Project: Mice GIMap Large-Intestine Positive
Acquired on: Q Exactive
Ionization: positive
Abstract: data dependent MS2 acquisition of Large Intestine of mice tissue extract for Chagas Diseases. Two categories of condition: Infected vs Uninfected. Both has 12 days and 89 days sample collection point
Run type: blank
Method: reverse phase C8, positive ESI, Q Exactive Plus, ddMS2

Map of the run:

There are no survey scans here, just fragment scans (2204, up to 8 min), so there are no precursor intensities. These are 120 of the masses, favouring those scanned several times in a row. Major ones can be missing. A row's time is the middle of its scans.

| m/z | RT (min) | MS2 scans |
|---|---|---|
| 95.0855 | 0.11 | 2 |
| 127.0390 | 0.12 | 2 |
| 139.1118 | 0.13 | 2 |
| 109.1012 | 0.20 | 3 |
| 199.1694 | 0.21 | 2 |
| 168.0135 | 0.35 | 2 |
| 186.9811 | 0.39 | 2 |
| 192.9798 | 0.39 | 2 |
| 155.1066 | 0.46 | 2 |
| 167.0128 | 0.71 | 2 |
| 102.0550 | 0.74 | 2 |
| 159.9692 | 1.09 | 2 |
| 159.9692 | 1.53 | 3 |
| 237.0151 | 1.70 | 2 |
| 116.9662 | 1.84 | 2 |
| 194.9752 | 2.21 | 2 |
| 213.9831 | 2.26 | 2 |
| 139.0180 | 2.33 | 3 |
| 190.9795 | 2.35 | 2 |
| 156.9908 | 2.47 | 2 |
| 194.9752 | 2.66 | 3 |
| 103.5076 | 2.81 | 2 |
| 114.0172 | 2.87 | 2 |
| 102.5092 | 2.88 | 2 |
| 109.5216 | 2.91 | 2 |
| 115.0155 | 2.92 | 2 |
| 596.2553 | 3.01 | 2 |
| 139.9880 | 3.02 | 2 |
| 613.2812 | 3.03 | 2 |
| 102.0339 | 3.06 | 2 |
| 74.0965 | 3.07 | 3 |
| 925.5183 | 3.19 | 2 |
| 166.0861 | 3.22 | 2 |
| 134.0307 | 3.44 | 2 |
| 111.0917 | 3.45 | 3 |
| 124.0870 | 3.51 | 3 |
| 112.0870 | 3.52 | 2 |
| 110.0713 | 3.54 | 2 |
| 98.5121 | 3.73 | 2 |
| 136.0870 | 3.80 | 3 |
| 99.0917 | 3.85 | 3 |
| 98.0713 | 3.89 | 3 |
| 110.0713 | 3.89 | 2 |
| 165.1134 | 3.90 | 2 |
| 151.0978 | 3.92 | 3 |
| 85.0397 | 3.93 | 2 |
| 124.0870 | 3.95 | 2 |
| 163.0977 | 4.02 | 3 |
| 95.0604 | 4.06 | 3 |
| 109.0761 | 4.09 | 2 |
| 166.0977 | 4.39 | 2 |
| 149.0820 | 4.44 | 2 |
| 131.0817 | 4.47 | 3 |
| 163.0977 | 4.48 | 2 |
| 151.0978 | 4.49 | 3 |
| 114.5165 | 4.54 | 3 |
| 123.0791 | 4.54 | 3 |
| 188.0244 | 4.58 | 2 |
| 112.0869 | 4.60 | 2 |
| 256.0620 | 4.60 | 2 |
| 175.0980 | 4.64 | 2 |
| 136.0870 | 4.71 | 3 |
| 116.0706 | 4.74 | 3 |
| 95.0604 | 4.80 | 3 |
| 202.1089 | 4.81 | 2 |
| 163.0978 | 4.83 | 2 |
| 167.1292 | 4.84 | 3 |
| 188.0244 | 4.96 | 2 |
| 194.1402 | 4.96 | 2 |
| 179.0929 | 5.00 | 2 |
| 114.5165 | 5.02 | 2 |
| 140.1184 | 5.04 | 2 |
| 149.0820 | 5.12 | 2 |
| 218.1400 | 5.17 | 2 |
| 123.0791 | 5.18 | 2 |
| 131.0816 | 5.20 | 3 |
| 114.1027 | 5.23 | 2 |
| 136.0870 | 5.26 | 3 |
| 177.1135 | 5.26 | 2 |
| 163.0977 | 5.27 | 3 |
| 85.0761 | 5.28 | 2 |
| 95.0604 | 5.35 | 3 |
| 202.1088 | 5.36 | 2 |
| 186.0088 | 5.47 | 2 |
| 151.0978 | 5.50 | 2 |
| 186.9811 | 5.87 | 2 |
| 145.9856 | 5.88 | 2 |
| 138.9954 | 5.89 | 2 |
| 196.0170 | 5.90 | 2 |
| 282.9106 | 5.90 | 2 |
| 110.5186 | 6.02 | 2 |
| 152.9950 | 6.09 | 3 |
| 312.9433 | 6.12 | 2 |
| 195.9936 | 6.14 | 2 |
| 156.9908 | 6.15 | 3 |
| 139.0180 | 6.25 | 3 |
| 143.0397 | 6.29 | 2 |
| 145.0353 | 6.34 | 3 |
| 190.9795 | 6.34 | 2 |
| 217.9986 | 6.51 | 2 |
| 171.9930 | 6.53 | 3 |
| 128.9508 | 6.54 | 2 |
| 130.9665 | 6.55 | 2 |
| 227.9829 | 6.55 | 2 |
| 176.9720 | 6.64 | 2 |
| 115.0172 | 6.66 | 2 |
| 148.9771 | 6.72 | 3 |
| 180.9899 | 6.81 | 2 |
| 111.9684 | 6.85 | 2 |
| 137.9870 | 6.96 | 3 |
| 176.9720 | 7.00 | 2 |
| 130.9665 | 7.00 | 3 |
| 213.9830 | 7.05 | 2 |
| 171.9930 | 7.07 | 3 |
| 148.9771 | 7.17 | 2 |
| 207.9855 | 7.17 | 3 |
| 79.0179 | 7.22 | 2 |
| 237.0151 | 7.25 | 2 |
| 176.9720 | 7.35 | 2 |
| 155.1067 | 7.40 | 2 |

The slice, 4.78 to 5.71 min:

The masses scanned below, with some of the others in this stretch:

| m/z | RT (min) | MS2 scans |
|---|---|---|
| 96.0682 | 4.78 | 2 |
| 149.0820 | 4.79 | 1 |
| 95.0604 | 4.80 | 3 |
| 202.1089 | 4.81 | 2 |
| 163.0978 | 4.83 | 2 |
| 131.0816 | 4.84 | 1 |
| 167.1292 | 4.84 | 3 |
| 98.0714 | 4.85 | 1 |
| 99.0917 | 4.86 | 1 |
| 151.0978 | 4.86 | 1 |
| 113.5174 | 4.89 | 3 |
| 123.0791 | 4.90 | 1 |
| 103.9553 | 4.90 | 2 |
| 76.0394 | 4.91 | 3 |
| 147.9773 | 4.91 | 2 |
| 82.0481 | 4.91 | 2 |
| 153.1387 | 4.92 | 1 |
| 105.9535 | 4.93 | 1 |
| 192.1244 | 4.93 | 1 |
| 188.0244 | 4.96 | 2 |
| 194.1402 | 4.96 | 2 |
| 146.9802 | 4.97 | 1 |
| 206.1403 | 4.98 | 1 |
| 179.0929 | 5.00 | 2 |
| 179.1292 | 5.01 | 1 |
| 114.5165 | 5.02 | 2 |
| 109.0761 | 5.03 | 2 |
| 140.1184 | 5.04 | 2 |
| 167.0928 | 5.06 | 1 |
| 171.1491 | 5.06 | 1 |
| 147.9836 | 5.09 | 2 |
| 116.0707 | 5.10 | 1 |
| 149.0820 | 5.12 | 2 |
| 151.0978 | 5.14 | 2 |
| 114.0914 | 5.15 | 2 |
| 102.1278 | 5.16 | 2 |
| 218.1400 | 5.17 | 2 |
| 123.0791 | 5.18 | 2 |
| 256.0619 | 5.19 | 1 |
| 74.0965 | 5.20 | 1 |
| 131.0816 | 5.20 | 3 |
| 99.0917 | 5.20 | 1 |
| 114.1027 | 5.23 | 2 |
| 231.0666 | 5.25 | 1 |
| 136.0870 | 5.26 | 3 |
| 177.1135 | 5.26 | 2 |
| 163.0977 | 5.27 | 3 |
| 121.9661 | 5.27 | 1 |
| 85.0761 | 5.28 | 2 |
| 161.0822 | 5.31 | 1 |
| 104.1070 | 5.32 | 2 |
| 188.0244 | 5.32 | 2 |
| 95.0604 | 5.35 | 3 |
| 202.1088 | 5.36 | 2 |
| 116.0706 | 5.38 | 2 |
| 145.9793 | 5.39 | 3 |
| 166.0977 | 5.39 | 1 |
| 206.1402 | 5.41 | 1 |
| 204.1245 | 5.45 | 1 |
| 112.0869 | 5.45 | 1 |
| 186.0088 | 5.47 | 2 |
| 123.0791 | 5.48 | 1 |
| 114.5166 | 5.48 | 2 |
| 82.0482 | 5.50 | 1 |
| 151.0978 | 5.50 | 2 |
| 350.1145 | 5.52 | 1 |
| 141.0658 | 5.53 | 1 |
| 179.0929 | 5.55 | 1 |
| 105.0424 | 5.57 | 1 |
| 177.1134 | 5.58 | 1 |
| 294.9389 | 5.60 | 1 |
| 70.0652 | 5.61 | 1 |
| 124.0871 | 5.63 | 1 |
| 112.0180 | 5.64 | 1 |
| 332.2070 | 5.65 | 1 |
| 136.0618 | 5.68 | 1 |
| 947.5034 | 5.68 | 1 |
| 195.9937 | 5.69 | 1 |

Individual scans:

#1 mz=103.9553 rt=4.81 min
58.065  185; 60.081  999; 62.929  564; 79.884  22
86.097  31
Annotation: No confident formula. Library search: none.

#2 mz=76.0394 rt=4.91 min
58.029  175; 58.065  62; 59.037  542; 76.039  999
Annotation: Mass differences fit H2O to 58.029. C2H6NO2+; most likely C2H5NO2 as [M+H]+. No structure assigned.
Possible structures for C2H5NO2 [M+H]+ (probability): aci-nitroethane, CC=[N+]([O-])O (22%) | Acetohydroxamic acid, CC(=O)NO (11%) | N-hydroxy-N-methylformamide, CN(O)C=O (4%) | N-methoxymethanimine oxide, C=[N+]([O-])OC (3%) | not listed (60%)

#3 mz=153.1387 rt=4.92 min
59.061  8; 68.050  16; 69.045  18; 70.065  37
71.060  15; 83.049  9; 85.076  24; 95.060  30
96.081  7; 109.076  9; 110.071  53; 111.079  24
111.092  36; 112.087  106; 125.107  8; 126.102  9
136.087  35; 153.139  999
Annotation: Mass differences fit C3H6 to 111.092, C5H8 to 85.076. Composition C9H17N2+; not identified further.

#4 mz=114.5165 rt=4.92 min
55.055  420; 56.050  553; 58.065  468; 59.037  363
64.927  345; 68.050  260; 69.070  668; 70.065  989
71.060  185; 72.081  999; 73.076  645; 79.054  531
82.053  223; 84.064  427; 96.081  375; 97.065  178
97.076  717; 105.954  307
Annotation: No confident formula. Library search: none.

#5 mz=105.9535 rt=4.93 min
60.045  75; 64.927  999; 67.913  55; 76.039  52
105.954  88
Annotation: Reads as inorganic or metal-containing ion.

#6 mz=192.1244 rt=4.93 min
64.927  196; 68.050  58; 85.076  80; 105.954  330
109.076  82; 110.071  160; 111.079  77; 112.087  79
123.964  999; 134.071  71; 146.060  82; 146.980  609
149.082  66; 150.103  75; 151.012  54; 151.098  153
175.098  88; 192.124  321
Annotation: Tentative composition C9H14N5+. Much of the strong signal is not assigned to this ion.

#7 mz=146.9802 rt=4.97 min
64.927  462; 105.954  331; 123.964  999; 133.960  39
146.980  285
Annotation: Reads as inorganic or metal-containing ion.

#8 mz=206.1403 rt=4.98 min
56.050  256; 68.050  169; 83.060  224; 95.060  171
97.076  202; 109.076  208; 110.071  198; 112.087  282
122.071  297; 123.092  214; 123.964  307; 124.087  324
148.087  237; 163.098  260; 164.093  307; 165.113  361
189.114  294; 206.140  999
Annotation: Mass differences fit NH3 to 189.114, C3H6 to 164.093. Tentative composition C10H16N5+.

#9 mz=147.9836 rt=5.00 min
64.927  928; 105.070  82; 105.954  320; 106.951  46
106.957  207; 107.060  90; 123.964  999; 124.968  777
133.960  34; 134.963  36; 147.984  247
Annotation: Reads as inorganic or metal-containing ion.

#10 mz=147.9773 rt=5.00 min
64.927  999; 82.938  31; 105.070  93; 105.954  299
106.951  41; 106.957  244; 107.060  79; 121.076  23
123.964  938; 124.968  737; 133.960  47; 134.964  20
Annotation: Reads as inorganic or metal-containing ion.

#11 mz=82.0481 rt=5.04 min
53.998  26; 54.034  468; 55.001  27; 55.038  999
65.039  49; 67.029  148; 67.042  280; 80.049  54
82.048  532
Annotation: Mass differences fit HCN to 55.038. No confident formula. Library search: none.

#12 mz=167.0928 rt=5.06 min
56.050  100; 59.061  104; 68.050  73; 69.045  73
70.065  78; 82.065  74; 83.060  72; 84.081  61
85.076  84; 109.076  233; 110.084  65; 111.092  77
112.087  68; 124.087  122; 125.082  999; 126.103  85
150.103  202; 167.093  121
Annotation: Mass differences fit C2H2O to 125.082, HNCO to 124.087. Fragment formulas: 125.082 C5H9N4+, 109.076 C6H9N2+. C7H11N4O+; most likely C7H10N4O as [M+H]+. No structure assigned. Likely class: Organonitrogen compounds.
Possible structures for C7H10N4O [M+H]+ (probability): CC(=O)Nc1nc(C)nc(C)n1 (in silico) (9%) | CC(=O)Nc1nnc(C)c(C)n1 (in silico) (5%) | N-(4-amino-2-methylpyrimidin-5-yl)acetamide, CC(=O)Nc1cnc(C)nc1N (4%) | not listed (82%)

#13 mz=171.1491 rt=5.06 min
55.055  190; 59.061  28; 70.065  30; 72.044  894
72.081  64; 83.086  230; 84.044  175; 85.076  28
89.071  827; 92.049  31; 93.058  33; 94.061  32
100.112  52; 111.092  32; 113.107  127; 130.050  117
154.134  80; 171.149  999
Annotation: Tentatively 3-Cyclohexyl-1,1-dimethylurea, CN(C)C(=O)NC1CCCCC1 or a related isomer (C9H18N2O, [M+H]+).
Possible structures for C9H18N2O [M+H]+ (probability): 3-Cyclohexyl-1,1-dimethylurea, CN(C)C(=O)NC1CCCCC1 (43%) | not listed (57%)

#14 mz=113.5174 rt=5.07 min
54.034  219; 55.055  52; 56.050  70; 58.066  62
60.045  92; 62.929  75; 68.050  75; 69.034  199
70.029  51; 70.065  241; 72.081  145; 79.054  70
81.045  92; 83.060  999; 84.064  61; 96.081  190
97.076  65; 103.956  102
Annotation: No confident formula. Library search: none.

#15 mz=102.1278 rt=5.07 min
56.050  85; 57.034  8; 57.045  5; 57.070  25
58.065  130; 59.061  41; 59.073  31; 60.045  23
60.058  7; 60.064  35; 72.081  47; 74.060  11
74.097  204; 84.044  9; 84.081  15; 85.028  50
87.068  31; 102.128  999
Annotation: Mass differences fit C2H4 to 74.097, C2H7N to 57.070. [M+H]+ of C6H15N; best candidate, uncertain: Triethylamine, CCN(CC)CC. Likely class: Organonitrogen compounds.
Possible structures for C6H15N [M+H]+ (probability): Triethylamine, CCN(CC)CC (67%) | hexylamine, CCCCCCN (5%) | not listed (28%)

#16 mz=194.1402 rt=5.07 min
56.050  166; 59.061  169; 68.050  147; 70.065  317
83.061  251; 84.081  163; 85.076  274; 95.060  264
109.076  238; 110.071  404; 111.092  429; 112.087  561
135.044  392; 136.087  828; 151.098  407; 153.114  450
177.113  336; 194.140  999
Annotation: Tentative composition C9H16N5+.

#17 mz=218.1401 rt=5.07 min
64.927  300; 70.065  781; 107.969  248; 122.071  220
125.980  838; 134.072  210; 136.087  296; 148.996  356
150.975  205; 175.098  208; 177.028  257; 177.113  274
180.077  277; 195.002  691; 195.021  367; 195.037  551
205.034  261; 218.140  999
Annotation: Composition C11H16N5+; not identified further. A better scan would help confirm this.

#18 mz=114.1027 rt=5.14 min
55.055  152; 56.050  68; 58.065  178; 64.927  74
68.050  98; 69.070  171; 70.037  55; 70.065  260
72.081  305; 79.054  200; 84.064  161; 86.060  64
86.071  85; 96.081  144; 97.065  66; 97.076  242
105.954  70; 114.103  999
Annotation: Composition C5H12N3+; not identified further.

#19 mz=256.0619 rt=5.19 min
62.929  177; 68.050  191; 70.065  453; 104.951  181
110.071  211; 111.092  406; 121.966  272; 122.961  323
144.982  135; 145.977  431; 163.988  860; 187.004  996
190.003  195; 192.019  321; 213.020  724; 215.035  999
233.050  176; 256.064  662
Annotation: Reads as iron adduct ion (FeC8H16N4O2+).

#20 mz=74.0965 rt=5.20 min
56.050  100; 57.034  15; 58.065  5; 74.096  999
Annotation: Tentative composition C4H12N+. Possibly formed in the source.

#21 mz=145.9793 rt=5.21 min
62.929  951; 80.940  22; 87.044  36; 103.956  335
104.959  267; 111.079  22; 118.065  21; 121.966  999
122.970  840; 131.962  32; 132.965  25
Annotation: Reads as inorganic or metal-containing ion.

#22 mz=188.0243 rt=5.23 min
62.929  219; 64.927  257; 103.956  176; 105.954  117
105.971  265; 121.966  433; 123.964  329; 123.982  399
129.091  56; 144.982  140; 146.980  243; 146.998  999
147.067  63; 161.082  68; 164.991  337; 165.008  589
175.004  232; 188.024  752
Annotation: Reads as iron adduct ion (FeC5H12N2O2+). A better scan would help confirm this.

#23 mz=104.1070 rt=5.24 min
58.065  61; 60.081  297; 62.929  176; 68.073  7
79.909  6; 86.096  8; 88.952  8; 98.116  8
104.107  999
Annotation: Mass differences fit C2H6O to 58.065. [M]+ of C5H14NO; best candidate, uncertain: Choline, C[N+](C)(C)CCO.
Possible structures for C5H14NO [M]+ (probability): Choline, C[N+](C)(C)CCO (64%) | not listed (36%)

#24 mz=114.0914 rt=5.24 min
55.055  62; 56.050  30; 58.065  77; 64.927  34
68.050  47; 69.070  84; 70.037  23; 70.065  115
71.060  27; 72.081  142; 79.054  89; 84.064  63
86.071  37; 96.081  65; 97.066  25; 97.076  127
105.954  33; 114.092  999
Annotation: Mass differences fit H2O to 96.081, H2O + NH3 to 79.054, C2H2O to 72.081, CH3NO to 69.070. Peaks explained: 96.081 C6H10N+, 79.054 C6H7+, 72.081 C4H10N+, 70.065 C4H8N+, 69.070 C5H9+, 58.065 C3H8N+. [M+H]+ of C6H11NO; best candidate, uncertain: Caprolactam, OC1=NCCCCC1.
Possible structures for C6H11NO [M+H]+ (probability): Caprolactam, OC1=NCCCCC1 (69%) | 3-iminohexan-2-one, CCCC(=N)C(C)=O (5%) | not listed (26%)

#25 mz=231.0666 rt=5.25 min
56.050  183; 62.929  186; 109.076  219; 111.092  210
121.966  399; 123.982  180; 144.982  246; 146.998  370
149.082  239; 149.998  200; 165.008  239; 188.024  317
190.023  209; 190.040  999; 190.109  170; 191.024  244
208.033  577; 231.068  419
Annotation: Reads as iron adduct ion (FeC7H17N3O2+). A better scan would help confirm this.

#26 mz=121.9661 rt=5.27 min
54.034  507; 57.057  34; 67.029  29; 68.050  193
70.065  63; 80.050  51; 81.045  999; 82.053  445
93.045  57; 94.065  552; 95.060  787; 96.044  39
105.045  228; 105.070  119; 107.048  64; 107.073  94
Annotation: No confident formula. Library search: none.

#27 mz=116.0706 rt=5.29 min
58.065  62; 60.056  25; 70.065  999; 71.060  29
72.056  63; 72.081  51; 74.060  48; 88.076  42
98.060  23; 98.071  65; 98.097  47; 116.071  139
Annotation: Fragment formulas: 88.076 C4H10NO+, 74.060 C3H8NO+, 72.081 C4H10N+, 70.065 C4H8N+, 58.065 C3H8N+. Proline, O=C(O)C1CCCN1; C5H9NO2, [M+H]+. No standard was run.
Possible structures for C5H9NO2 [M+H]+ (probability): Proline, O=C(O)C1CCCN1 (91%) | not listed (9%)

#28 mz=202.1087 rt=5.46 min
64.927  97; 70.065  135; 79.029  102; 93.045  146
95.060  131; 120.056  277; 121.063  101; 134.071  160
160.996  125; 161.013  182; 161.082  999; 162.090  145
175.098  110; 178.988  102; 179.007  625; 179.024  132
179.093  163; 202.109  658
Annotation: Mass differences fit HCN to 175.098. Tentative composition C10H12N5+.

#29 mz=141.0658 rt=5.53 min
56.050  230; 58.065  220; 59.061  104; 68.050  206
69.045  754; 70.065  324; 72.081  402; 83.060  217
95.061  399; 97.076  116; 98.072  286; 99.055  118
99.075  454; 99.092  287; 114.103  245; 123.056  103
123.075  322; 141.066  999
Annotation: Mass differences fit H2O to 123.056, C2H2O to 99.055, CO2 to 97.076, CH2O2 to 95.061. C6H9N2O2+; most likely C6H8N2O2 as [M+H]+. No structure assigned.

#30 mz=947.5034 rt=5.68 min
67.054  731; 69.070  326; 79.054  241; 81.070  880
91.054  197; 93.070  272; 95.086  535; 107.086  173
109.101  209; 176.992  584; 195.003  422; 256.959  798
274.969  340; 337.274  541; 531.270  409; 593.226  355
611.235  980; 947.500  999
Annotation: Fragment formulas: 611.235 C24H46NaO12P2+, 81.070 C6H9+. Likely CCCCCC=CCC=CCCCCCCCC(=O)OCC(O)COP(=O)(O)OCC(O)COP(=O)(O)OCC(O)COC(=O)CCCCCCCC=CCC=CCCCCC or a close isomer (C45H82O15P2, [M+Na]+).

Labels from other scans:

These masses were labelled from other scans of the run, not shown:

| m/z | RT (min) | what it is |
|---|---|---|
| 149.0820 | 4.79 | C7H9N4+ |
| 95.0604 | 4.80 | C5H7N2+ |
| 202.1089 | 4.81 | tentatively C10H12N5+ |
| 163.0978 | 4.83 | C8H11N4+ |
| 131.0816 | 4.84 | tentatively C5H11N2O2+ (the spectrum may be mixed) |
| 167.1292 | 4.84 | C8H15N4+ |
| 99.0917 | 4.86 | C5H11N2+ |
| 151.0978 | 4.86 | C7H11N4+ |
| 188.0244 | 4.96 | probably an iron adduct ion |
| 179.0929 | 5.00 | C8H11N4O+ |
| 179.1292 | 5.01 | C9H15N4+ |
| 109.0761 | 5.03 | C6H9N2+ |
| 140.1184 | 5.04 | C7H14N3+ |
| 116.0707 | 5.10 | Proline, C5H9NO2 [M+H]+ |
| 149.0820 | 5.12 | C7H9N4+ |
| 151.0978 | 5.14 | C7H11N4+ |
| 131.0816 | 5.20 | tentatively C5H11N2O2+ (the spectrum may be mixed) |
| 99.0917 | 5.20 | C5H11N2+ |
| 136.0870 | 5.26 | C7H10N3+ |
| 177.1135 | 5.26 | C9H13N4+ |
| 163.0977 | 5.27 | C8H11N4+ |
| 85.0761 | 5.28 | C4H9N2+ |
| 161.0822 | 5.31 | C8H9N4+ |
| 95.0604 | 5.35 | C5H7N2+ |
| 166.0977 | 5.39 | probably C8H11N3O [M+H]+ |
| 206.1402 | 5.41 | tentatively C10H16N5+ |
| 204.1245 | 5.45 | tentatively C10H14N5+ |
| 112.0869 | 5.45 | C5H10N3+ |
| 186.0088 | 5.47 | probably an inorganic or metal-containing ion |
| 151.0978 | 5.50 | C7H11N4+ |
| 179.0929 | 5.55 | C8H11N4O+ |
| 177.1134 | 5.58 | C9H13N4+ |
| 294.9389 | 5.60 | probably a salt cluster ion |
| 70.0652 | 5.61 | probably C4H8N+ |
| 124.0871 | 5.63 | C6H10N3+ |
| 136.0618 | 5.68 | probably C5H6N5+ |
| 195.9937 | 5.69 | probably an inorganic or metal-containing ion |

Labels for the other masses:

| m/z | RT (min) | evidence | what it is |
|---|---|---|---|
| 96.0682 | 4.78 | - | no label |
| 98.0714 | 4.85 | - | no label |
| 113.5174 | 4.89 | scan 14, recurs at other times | no label (perhaps background, or a peak's tail) |
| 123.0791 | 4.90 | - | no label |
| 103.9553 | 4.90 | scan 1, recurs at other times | no label (perhaps background, or a peak's tail) |
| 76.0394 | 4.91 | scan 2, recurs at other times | probably C2H5NO2 [M+H]+ (perhaps background, or a peak's tail) |
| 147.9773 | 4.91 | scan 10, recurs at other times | probably an inorganic or metal-containing ion (perhaps background, or a peak's tail) |
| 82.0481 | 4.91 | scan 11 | no label |
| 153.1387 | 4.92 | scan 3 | probably C9H17N2+ |
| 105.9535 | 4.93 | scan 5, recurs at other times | probably an inorganic or metal-containing ion (perhaps background, or a peak's tail) |
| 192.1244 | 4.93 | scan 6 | tentatively C9H14N5+ (the spectrum may be mixed) |
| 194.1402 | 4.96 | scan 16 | tentatively C9H16N5+ |
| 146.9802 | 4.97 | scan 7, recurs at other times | probably an inorganic or metal-containing ion (perhaps background, or a peak's tail) |
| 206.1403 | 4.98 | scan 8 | tentatively C10H16N5+ |
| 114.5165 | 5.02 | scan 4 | no label |
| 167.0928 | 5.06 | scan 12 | probably C7H10N4O [M+H]+ |
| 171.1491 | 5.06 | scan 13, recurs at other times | tentatively 3-Cyclohexyl-1,1-dimethylurea or an isomer, C9H18N2O [M+H]+ (perhaps background, or a peak's tail) |
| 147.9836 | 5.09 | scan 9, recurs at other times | probably an inorganic or metal-containing ion (perhaps background, or a peak's tail) |
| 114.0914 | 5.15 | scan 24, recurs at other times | tentatively Caprolactam, C6H11NO [M+H]+, usually a lab contaminant (perhaps background, or a peak's tail) |
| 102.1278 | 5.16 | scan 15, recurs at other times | tentatively Triethylamine, C6H15N [M+H]+, usually a lab contaminant (perhaps background, or a peak's tail) |
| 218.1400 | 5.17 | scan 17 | probably C11H16N5+ |
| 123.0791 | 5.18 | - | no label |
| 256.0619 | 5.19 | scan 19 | probably an iron adduct ion |
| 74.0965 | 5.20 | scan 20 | tentatively C4H12N+ |
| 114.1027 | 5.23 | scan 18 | C5H12N3+ |
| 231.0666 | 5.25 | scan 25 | probably an iron adduct ion |
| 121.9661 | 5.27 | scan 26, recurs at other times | no label (perhaps background, or a peak's tail) |
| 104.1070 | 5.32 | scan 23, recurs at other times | tentatively Choline, C5H14NO [M]+ (perhaps background, or a peak's tail) |
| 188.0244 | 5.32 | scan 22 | probably an iron adduct ion |
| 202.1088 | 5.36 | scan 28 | tentatively C10H12N5+ |
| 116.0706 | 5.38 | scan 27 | Proline, C5H9NO2 [M+H]+ |
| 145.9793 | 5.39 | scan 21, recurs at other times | probably an inorganic or metal-containing ion (perhaps background, or a peak's tail) |
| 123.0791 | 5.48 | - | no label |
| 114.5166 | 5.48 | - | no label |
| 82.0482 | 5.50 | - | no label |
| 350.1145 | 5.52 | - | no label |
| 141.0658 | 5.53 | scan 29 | probably C6H8N2O2 [M+H]+ |
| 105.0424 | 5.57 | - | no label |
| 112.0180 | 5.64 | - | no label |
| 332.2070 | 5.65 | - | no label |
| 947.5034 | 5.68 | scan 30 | likely CCCCCC=CCC=CCCCCCCCC(=O)OCC(O)COP(=O)(O)OCC(O)COP(=O)(O)OCC(O)COC(=O)CCCCCCCC=CCC=CCCCCC or an isomer, C45H82O15P2 [M+Na]+ |